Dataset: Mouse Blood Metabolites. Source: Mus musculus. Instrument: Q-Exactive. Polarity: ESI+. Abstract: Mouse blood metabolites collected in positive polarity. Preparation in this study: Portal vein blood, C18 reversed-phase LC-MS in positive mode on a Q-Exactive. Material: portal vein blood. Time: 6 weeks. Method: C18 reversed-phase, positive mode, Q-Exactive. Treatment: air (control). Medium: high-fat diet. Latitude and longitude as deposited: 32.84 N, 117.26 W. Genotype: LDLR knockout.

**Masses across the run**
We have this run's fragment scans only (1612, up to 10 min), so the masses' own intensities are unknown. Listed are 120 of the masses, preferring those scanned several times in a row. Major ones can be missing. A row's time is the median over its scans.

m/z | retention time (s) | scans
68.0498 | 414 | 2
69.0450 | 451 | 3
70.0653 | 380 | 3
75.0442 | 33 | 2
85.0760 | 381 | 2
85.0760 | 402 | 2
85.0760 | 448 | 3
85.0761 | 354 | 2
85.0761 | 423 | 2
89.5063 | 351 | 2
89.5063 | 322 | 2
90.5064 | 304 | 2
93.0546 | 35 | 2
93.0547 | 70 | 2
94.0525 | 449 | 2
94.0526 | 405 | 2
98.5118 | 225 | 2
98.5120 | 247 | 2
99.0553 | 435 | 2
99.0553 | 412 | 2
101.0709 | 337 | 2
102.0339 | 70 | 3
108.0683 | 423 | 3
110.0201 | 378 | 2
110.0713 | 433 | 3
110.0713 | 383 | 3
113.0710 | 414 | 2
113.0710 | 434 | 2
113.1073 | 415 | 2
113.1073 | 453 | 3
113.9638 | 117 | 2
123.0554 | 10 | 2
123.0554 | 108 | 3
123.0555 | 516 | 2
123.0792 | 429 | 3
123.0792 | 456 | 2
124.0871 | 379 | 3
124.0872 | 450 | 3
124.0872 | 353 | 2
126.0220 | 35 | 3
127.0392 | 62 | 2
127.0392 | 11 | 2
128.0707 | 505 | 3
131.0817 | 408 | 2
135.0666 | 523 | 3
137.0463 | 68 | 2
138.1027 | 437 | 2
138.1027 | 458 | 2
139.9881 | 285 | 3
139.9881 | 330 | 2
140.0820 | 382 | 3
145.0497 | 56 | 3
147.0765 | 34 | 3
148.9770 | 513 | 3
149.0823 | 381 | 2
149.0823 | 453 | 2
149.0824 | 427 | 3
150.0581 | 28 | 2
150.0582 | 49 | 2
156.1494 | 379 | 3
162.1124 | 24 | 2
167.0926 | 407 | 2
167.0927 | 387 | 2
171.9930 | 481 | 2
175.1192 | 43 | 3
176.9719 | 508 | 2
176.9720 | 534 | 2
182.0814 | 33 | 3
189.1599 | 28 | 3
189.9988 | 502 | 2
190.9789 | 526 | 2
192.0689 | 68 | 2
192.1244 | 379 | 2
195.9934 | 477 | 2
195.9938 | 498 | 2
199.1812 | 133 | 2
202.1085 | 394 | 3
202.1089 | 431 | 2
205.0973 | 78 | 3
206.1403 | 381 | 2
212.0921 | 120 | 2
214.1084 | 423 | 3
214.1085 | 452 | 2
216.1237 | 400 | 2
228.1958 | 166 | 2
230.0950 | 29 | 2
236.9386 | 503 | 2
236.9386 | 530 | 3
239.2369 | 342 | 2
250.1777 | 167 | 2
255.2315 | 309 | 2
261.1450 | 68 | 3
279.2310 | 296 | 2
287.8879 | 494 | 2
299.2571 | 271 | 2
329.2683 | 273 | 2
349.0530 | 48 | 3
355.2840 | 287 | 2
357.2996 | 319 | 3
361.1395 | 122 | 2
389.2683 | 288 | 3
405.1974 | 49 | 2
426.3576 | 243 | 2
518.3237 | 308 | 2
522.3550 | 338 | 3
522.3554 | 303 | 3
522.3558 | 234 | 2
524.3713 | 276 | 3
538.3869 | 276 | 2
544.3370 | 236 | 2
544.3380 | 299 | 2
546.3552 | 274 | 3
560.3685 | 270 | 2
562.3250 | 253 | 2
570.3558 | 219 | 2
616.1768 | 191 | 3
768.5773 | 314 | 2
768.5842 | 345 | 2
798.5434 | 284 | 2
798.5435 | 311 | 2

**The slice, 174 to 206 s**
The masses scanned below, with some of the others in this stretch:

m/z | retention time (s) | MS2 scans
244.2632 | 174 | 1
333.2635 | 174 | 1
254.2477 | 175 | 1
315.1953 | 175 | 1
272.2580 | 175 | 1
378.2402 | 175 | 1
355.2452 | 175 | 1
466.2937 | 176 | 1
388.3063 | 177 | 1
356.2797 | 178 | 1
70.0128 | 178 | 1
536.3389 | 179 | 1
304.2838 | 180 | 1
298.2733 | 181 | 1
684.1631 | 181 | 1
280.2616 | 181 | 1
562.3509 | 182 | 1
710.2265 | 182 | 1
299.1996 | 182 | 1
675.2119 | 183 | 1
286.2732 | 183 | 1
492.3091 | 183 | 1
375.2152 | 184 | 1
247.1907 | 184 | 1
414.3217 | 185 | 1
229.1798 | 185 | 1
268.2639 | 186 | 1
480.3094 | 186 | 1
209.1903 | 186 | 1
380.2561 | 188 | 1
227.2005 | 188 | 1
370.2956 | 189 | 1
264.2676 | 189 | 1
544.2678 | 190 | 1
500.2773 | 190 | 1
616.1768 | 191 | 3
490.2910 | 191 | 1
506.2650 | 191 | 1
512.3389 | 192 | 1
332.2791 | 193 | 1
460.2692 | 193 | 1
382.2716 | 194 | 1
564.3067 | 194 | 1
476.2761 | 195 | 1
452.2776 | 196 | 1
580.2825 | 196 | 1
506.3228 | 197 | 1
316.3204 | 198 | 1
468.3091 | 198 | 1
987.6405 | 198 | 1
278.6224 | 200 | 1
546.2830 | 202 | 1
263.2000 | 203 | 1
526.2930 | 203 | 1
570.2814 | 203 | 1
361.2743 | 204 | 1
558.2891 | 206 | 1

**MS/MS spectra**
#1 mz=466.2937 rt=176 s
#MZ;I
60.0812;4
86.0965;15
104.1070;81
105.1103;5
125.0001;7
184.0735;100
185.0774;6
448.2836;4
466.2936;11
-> [M+H]+ of LPC 14:1, C22H44NO7P (rule-based lipid annotation).
Peak assignments: 60.0812: C3H10N+; 86.0965: C5H12N+; 104.1070: C5H14NO+; 125.0001: C2H6O4P+; 184.0735: C5H15NO4P+; 448.2836: C22H43NO6P+ (loss of H2O); 466.2936: C22H45NO7P+ precursor

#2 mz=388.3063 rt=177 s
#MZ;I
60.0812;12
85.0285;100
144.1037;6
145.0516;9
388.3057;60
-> Lipid: CAR 14:0;O (C21H41NO5, [M+H]+).
Peak assignments: 60.0812: C3H10N+; 85.0285: C4H5O2+; 388.3057: C21H42NO5+ precursor

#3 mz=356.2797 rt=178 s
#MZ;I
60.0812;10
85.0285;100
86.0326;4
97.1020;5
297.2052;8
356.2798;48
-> [M+H]+ of CAR 13:1, C20H37NO4 (rule-based lipid annotation).
Peak assignments: 60.0812: C3H10N+; 85.0285: C4H5O2+; 97.1020: C7H13+; 297.2052: C17H29O4+ (loss of C3H9N); 356.2798: C20H38NO4+ precursor

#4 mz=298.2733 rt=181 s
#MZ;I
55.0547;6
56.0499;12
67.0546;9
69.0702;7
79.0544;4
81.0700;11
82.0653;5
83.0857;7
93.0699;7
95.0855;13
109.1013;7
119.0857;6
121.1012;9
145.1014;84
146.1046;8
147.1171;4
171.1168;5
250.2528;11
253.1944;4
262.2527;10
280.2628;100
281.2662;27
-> Tentatively the lipid SPB 18:2;O2 (C18H35NO2, [M+H]+). Confidence 0.67.
Peak assignments: 55.0547: C4H7+; 56.0499: C3H6N+; 67.0546: C5H7+; 69.0702: C5H9+; 79.0544: C6H7+; 81.0700: C6H9+; 82.0653: C5H8N+; 83.0857: C6H11+; 93.0699: C7H9+; 95.0855: C7H11+; 109.1013: C8H13+ (loss of C10H23NO2); 119.0857: C9H11+; 121.1012: C9H13+; 145.1014: C11H13+; 147.1171: C11H15+; 250.2528: C17H32N+ (loss of CH4O2); 262.2527: C18H32N+ (loss of 2 H2O); 280.2628: C18H34NO+ (loss of H2O)

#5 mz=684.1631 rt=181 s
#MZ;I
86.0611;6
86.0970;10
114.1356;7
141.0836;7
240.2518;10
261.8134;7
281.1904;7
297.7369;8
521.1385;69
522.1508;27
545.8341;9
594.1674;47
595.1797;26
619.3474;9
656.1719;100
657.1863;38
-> Neutral losses: CO to 656.1719. Low-mass fragments fit 86.0970 C5H12N+, 86.0611 C4H8NO+.

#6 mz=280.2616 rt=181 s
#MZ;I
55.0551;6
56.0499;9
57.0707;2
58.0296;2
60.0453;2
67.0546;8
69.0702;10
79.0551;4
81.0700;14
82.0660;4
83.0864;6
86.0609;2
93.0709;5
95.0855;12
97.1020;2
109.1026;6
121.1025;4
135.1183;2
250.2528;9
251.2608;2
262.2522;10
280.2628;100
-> Elutes with scan 4, and together they fit one molecule, C18H35NO2, as [M+H]+ there and [M+H-H2O]+ here. So this ion is probably C18H34NO+.
Peak assignments: 55.0551: C4H7+; 56.0499: C3H6N+; 57.0707: C4H9+; 58.0296: C2H4NO+; 60.0453: C2H6NO+; 67.0546: C5H7+; 69.0702: C5H9+; 79.0551: C6H7+; 81.0700: C6H9+ (loss of C12H25NO); 82.0660: C5H8N+ (loss of C13H26O); 83.0864: C6H11+ (loss of C12H23NO); 86.0609: C4H8NO+ (loss of C14H26); 93.0709: C7H9+ (loss of C11H25NO); 95.0855: C7H11+ (loss of C11H23NO); 97.1020: C7H13+ (loss of C11H21NO); 250.2528: C17H32N+ (loss of CH2O); 262.2522: C18H32N+ (loss of H2O); 280.2628: C18H34NO+ precursor

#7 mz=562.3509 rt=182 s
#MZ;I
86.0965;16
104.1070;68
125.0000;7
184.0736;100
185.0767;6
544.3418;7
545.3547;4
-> Likely the lipid PC 20:2 (C28H52NO8P, [M+H]+). Confidence 0.83.
Peak assignments: 86.0965: C5H12N+; 104.1070: C5H14NO+; 125.0000: C2H6O4P+; 184.0736: C5H15NO4P+; 544.3418: C28H51NO7P+ (loss of H2O)

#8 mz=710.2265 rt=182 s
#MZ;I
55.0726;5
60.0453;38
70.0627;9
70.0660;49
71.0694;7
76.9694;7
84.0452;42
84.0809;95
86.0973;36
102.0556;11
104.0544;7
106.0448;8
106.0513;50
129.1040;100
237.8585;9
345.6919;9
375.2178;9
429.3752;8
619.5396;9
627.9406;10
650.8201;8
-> Low-mass fragments fit 102.0556 C4H8NO2+, 86.0973 C5H12N+, 84.0809 C5H10N+, 84.0452 C4H6NO+, 70.0660 C4H8N+, 60.0453 C2H6NO+. Commonly read as 86.0973 (leucine or isoleucine immonium), 84.0809 (lysine or pipecolate immonium), 84.0452 (glutamate or glutamine fragment), though other structures fit.

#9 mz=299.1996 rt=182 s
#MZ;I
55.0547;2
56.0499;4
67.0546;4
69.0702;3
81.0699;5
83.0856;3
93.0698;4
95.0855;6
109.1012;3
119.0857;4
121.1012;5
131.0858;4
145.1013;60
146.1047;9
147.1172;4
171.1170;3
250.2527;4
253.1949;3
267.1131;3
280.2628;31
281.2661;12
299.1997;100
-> Composition C20H27O2+; not identified further. Confidence 1.00.
Possible structures (probability): 24% CC(C)(O)c1ccc2c(c1)CCC1C(C)(C(=O)O)CCCC21C as [M+H-H2O]+; 5% C=CCc1ccc2c(c1)CCC1C(C)(C(=O)O)CCCC21C as [M+H]+; 4% 3,4-didehydroretinoic acid, CC(C=CC1=C(C)C=CCC1(C)C)=CC=CC(C)=CC(=O)O as [M+H]+; 67% something else
Peak assignments: 55.0547: C4H7+; 67.0546: C5H7+; 69.0702: C5H9+; 81.0699: C6H9+; 83.0856: C6H11+; 93.0698: C7H9+; 95.0855: C7H11+; 109.1012: C8H13+ (loss of C12H14O2); 119.0857: C9H11+ (loss of C11H16O2); 121.1012: C9H13+ (loss of C11H14O2); 131.0858: C10H11+ (loss of C10H16O2); 145.1013: C11H13+ (loss of C9H14O2); 147.1172: C11H15+ (loss of C9H12O2); 171.1170: C13H15+ (loss of C7H12O2); 253.1949: C19H25+ (loss of CH2O2); 299.1997: C20H27O2+ precursor

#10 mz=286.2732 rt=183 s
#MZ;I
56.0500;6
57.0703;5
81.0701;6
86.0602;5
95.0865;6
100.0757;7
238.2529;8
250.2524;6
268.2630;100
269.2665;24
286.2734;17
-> Composition C17H36NO2+; not identified further. Confidence 1.00.
Peak assignments: 56.0500: C3H6N+; 57.0703: C4H9+; 81.0701: C6H9+; 86.0602: C4H8NO+; 95.0865: C7H11+; 100.0757: C5H10NO+ (loss of C12H26O); 238.2529: C16H32N+ (loss of CH4O2); 250.2524: C17H32N+ (loss of 2 H2O); 268.2630: C17H34NO+ (loss of H2O); 286.2734: C17H36NO2+ precursor

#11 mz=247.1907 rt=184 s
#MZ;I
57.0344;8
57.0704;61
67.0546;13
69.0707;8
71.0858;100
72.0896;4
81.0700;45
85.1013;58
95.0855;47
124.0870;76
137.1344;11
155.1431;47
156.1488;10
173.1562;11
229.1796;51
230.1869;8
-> Likely the lipid MG 10:0 (C13H26O4, [M+H]+). Confidence 0.85.
Peak assignments: 57.0344: C3H5O+ (loss of C10H22O3); 57.0704: C4H9+ (loss of C9H18O4); 67.0546: C5H7+; 69.0707: C5H9+ (loss of C8H18O4); 71.0858: C5H11+ (loss of C8H16O4); 81.0700: C6H9+; 85.1013: C6H13+ (loss of C7H14O4); 95.0855: C7H11+; 155.1431: C10H19O+ (loss of C3H8O3); 229.1796: C13H25O3+ (loss of H2O)

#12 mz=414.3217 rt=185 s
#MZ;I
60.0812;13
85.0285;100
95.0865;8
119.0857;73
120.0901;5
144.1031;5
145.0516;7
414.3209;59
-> CAR 16:1;O, C23H43NO5, [M+H]+; acylcarnitine by its class-specific fragments.
Peak assignments: 60.0812: C3H10N+; 85.0285: C4H5O2+; 95.0865: C7H11+; 119.0857: C9H11+; 414.3209: C23H44NO5+ precursor

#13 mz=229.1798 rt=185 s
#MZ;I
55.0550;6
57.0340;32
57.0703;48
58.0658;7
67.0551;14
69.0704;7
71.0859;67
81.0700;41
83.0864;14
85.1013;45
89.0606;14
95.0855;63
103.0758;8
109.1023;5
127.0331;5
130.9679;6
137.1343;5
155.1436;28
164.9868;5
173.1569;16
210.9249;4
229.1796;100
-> Appears at about the same time as scan 11, and together they fit one molecule, C13H26O4, as [M+H]+ there and [M+H-H2O]+ here. The ion is then C13H25O3+.
Peak assignments: 55.0550: C4H7+ (loss of C9H18O3); 57.0340: C3H5O+ (loss of C10H20O2); 57.0703: C4H9+ (loss of C9H16O3); 67.0551: C5H7+ (loss of C8H18O3); 69.0704: C5H9+ (loss of C8H16O3); 71.0859: C5H11+ (loss of C8H14O3); 81.0700: C6H9+ (loss of C7H16O3); 83.0864: C6H11+ (loss of C7H14O3); 85.1013: C6H13+ (loss of C7H12O3); 95.0855: C7H11+ (loss of C6H14O3); 103.0758: C5H11O2+ (loss of C8H14O); 109.1023: C8H13+ (loss of C5H12O3); 155.1436: C10H19O+ (loss of C3H6O2); 229.1796: C13H25O3+ precursor

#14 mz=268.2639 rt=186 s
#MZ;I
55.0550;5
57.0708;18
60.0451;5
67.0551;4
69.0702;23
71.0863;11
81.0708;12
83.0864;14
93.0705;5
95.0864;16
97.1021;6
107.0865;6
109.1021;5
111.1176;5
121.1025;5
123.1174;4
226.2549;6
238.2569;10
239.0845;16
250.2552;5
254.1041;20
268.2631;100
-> Composition C17H34NO+; not identified further. Confidence 0.99.
Peak assignments: 55.0550: C4H7+; 57.0708: C4H9+; 60.0451: C2H6NO+; 67.0551: C5H7+; 69.0702: C5H9+ (loss of C12H25NO); 71.0863: C5H11+ (loss of C12H23NO); 81.0708: C6H9+ (loss of C11H25NO); 83.0864: C6H11+ (loss of C11H23NO); 93.0705: C7H9+; 95.0864: C7H11+ (loss of C10H23NO); 97.1021: C7H13+ (loss of C10H21NO); 107.0865: C8H11+; 109.1021: C8H13+ (loss of C9H21NO); 111.1176: C8H15+ (loss of C9H19NO); 123.1174: C9H15+ (loss of C8H19NO); 268.2631: C17H34NO+ precursor

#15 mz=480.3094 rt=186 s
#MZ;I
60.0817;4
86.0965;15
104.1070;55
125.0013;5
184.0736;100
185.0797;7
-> lysophosphatidylcholine; LPC 15:1; C23H46NO7P; [M+H]+.
Peak assignments: 60.0817: C3H10N+; 86.0965: C5H12N+; 104.1070: C5H14NO+; 184.0736: C5H15NO4P+

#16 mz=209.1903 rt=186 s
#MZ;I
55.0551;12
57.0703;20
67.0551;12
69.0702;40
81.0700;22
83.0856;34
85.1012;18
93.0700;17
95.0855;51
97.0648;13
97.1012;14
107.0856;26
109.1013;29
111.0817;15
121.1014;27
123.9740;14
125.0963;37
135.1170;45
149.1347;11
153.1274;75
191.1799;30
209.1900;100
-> Composition C14H25O+; not identified further. Confidence 1.00.
Peak assignments: 55.0551: C4H7+ (loss of C10H18O); 57.0703: C4H9+ (loss of C10H16O); 67.0551: C5H7+ (loss of C9H18O); 69.0702: C5H9+ (loss of C9H16O); 81.0700: C6H9+ (loss of C8H16O); 83.0856: C6H11+ (loss of C8H14O); 85.1012: C6H13+ (loss of C8H12O); 93.0700: C7H9+ (loss of C7H16O); 95.0855: C7H11+ (loss of C7H14O); 97.0648: C6H9O+ (loss of C8H16); 97.1012: C7H13+ (loss of C7H12O); 107.0856: C8H11+ (loss of C6H14O); 109.1013: C8H13+ (loss of C6H12O); 121.1014: C9H13+ (loss of C5H12O); 125.0963: C8H13O+ (loss of C6H12); 135.1170: C10H15+ (loss of C4H10O); 153.1274: C10H17O+ (loss of C4H8); 191.1799: C14H23+ (loss of H2O); 209.1900: C14H25O+ precursor

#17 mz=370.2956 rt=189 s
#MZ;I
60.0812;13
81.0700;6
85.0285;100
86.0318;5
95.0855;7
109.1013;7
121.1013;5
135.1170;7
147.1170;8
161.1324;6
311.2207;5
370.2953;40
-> [M+H]+ of CAR 14:1, C21H39NO4 (rule-based lipid annotation).
Peak assignments: 60.0812: C3H10N+; 81.0700: C6H9+; 85.0285: C4H5O2+; 95.0855: C7H11+; 109.1013: C8H13+; 121.1013: C9H13+; 135.1170: C10H15+; 147.1170: C11H15+; 161.1324: C12H17+; 311.2207: C18H31O4+ (loss of C3H9N); 370.2953: C21H40NO4+ precursor

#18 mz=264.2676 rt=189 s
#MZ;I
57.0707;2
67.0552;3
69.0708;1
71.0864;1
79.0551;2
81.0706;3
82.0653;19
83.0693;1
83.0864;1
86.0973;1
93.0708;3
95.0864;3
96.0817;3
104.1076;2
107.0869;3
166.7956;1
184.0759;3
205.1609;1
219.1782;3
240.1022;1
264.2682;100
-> Composition C18H34N+; not identified further. Confidence 0.96.
Peak assignments: 57.0707: C4H9+; 67.0552: C5H7+ (loss of C13H27N); 69.0708: C5H9+ (loss of C13H25N); 71.0864: C5H11+ (loss of C13H23N); 79.0551: C6H7+ (loss of C12H27N); 81.0706: C6H9+ (loss of C12H25N); 82.0653: C5H8N+ (loss of C13H26); 83.0864: C6H11+ (loss of C12H23N); 86.0973: C5H12N+ (loss of C13H22); 93.0708: C7H9+ (loss of C11H25N); 95.0864: C7H11+ (loss of C11H23N); 96.0817: C6H10N+ (loss of C12H24); 264.2682: C18H34N+ precursor

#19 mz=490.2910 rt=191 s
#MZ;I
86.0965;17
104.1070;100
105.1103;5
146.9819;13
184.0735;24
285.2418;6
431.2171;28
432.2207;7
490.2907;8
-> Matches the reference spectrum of LPC 14:0: C22H46NO7P, ion [M+Na]+. The spectrum gives chain length, not branching or attachment site. (lysophosphatidylcholine).
Peak assignments: 86.0965: C5H12N+; 104.1070: C5H14NO+; 146.9819: C2H5NaO4P+; 285.2418: C17H33O3+; 431.2171: C19H37NaO7P+ (loss of C3H9N); 490.2907: C22H46NNaO7P+ precursor

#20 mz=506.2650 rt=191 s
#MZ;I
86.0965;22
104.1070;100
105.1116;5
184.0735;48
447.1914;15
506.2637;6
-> Comes out with scan 19, and the two masses fit one molecule, C22H46NO7P, as [M+Na]+ there and [M+K]+ here. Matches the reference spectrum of LPC 14:0: C22H46NO7P, ion [M+K]+. Compound class: lysophosphatidylcholine.
Peak assignments: 86.0965: C5H12N+; 104.1070: C5H14NO+; 447.1914: C19H37KO7P+ (loss of C3H9N); 506.2637: C22H46KNO7P+ precursor

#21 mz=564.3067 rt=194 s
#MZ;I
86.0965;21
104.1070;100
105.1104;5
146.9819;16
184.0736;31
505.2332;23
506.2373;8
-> Tentatively the lipid LPC 20:5 (C28H48NO7P, [M+Na]+). Confidence 0.66.
Peak assignments: 86.0965: C5H12N+; 104.1070: C5H14NO+; 146.9819: C2H5NaO4P+; 505.2332: C25H39NaO7P+ (loss of C3H9N)

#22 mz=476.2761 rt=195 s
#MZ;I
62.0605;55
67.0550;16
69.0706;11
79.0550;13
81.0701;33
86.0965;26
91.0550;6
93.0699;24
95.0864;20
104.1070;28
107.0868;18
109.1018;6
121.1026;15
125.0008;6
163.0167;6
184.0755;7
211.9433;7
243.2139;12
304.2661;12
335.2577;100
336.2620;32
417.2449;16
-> Composition C23H43NO7P+; not identified further. Confidence 1.00. Class: Glycerophospholipids.
Peak assignments: 62.0605: C2H8NO+; 67.0550: C5H7+; 69.0706: C5H9+; 79.0550: C6H7+; 81.0701: C6H9+; 86.0965: C5H12N+; 91.0550: C7H7+; 93.0699: C7H9+; 95.0864: C7H11+; 104.1070: C5H14NO+; 109.1018: C8H13+; 125.0008: C2H6O4P+; 184.0755: C12H10NO+; 335.2577: C21H35O3+ (loss of C2H8NO4P)

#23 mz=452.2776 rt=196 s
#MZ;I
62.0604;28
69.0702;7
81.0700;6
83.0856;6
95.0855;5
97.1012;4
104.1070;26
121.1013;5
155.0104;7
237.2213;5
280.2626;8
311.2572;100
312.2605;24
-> Fragments are those of a lysophosphatidylethanolamine. Mass fits LPE 16:1, C21H42NO7P, as [M+H]+.
Peak assignments: 62.0604: C2H8NO+; 69.0702: C5H9+; 81.0700: C6H9+; 83.0856: C6H11+; 95.0855: C7H11+; 97.1012: C7H13+; 121.1013: C9H13+; 155.0104: C3H8O5P+; 237.2213: C16H29O+; 280.2626: C18H34NO+ (loss of C3H9O6P); 311.2572: C19H35O3+ (loss of C2H8NO4P)

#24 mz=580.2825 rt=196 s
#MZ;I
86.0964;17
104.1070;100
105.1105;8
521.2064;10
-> Comes out with scan 21, and the two masses fit one molecule, C28H48NO7P, as [M+Na]+ there and [M+K]+ here. Tentatively the lipid LPC 20:5 (C28H48NO7P, [M+K]+). Confidence 0.60.
Peak assignments: 86.0964: C5H12N+; 104.1070: C5H14NO+; 521.2064: C25H39KO7P+ (loss of C3H9N)

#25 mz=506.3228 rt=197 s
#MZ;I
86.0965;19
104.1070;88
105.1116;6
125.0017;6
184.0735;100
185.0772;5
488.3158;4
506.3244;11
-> LPC 17:2, C25H48NO7P, [M+H]+; lysophosphatidylcholine by its class-specific fragments.
Peak assignments: 86.0965: C5H12N+; 104.1070: C5H14NO+; 184.0735: C5H15NO4P+; 488.3158: C25H47NO6P+ (loss of H2O); 506.3244: C25H49NO7P+ precursor

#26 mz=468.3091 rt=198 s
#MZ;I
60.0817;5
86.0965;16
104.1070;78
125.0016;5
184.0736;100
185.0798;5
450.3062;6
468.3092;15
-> Fragments are those of a lysophosphatidylcholine. Mass fits LPC 14:0, C22H46NO7P, as [M+H]+. The spectrum gives chain length, not branching or attachment site.
Peak assignments: 60.0817: C3H10N+; 86.0965: C5H12N+; 104.1070: C5H14NO+; 184.0736: C5H15NO4P+; 468.3092: C22H47NO7P+ precursor

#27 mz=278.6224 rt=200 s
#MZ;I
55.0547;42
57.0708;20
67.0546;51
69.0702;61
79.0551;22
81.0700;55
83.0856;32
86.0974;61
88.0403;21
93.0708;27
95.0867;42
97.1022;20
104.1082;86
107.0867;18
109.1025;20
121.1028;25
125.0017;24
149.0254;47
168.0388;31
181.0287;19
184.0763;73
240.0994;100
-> Low-mass fragments fit 69.0702 C5H9+, 67.0546 C5H7+, 57.0708 C4H9+, 55.0547 C4H7+.

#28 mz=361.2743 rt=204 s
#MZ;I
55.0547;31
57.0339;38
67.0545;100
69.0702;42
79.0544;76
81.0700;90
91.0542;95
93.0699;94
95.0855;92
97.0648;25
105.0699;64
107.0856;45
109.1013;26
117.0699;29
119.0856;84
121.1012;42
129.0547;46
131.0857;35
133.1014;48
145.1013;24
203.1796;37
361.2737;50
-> Composition C23H37O3+; not identified further. Confidence 1.00.
Peak assignments: 55.0547: C4H7+; 57.0339: C3H5O+; 67.0545: C5H7+; 69.0702: C5H9+; 79.0544: C6H7+; 81.0700: C6H9+; 91.0542: C7H7+; 93.0699: C7H9+; 95.0855: C7H11+; 97.0648: C6H9O+; 105.0699: C8H9+; 107.0856: C8H11+; 109.1013: C8H13+; 117.0699: C9H9+; 119.0856: C9H11+; 121.1012: C9H13+; 129.0547: C6H9O3+; 131.0857: C10H11+; 133.1014: C10H13+; 145.1013: C11H13+; 203.1796: C15H23+ (loss of C8H14O3); 361.2737: C23H37O3+ precursor

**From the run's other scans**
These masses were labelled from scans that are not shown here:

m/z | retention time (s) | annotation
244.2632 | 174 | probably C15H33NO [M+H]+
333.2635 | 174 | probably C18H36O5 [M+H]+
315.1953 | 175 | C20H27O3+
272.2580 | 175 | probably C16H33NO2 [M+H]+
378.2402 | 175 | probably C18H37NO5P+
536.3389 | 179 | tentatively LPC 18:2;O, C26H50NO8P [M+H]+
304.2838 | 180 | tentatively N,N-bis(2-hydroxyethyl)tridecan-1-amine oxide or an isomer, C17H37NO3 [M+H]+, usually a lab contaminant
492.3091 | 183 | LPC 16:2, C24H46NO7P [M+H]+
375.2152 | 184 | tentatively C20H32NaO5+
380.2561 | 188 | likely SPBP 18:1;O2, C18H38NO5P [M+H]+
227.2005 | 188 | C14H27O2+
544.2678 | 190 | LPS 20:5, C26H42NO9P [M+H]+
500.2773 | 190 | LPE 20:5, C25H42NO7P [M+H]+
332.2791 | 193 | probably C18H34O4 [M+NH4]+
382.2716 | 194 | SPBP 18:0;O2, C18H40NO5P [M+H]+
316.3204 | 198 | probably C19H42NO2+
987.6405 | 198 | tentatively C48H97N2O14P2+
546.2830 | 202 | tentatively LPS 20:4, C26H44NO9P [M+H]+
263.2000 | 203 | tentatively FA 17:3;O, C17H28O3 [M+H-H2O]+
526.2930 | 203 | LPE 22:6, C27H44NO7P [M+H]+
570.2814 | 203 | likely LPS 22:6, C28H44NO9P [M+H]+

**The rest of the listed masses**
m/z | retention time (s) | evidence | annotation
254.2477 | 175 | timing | probably [M+H-H2O]+ of the molecule that gives 272.2580 (C16H33NO2)
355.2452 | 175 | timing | probably [M+Na]+ of the molecule that gives 333.2635 (C18H36O5)
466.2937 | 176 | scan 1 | LPC 14:1, C22H44NO7P [M+H]+
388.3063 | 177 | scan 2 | CAR 14:0;O, C21H41NO5 [M+H]+
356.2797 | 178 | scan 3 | CAR 13:1, C20H37NO4 [M+H]+
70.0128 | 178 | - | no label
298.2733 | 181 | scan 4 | tentatively SPB 18:2;O2, C18H35NO2 [M+H]+
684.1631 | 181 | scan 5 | no label
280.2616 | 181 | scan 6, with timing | probably [M+H-H2O]+ of the molecule that gives 298.2733 (tentatively SPB 18:2;O2)
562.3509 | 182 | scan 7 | likely PC 20:2, C28H52NO8P [M+H]+
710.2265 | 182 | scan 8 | no label
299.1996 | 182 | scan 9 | C20H27O2+
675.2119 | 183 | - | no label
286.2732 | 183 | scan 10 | C17H36NO2+
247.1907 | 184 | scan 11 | likely MG 10:0, C13H26O4 [M+H]+
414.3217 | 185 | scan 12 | CAR 16:1;O, C23H43NO5 [M+H]+
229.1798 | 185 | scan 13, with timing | probably [M+H-H2O]+ of the molecule that gives 247.1907 (likely MG 10:0)
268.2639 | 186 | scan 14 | C17H34NO+
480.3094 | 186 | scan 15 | LPC 15:1, C23H46NO7P [M+H]+
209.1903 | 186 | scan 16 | C14H25O+
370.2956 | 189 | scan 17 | CAR 14:1, C21H39NO4 [M+H]+
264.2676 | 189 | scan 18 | C18H34N+
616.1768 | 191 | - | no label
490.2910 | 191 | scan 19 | putatively LPC 14:0, C22H46NO7P [M+Na]+
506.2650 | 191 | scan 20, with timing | probably [M+K]+ of the molecule that gives 490.2910 (putatively LPC 14:0)
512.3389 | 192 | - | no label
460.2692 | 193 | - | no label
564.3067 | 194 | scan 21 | tentatively LPC 20:5, C28H48NO7P [M+Na]+
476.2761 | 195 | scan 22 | C23H43NO7P+
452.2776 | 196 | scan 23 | LPE 16:1, C21H42NO7P [M+H]+
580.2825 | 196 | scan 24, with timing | probably [M+K]+ of the molecule that gives 564.3067 (tentatively LPC 20:5)
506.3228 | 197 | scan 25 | LPC 17:2, C25H48NO7P [M+H]+
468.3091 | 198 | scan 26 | LPC 14:0, C22H46NO7P [M+H]+
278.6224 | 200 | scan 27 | no label
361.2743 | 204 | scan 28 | C23H37O3+
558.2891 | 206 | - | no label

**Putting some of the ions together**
- At 174 s, 2 masses probably come from one molecule, C18H36O5: 333.2635 [M+H]+ and 355.2452 [M+Na]+.
- At 175 s, 2 masses probably come from one molecule, C16H33NO2: 272.2580 [M+H]+ and 254.2477 [M+H-H2O]+.
- At 181 s, 2 masses probably come from one molecule, tentatively SPB 18:2;O2 (C18H35NO2): 298.2733 [M+H]+ and 280.2616 [M+H-H2O]+.
- At 184 s, 2 masses probably come from one molecule, likely MG 10:0 (C13H26O4): 247.1907 [M+H]+ and 229.1798 [M+H-H2O]+.
- At 191 s, 2 masses probably come from one molecule, putatively LPC 14:0 (C22H46NO7P): 490.2910 [M+Na]+ and 506.2650 [M+K]+.
- At 194 s, 2 masses probably come from one molecule, tentatively LPC 20:5 (C28H48NO7P): 564.3067 [M+Na]+ and 580.2825 [M+K]+.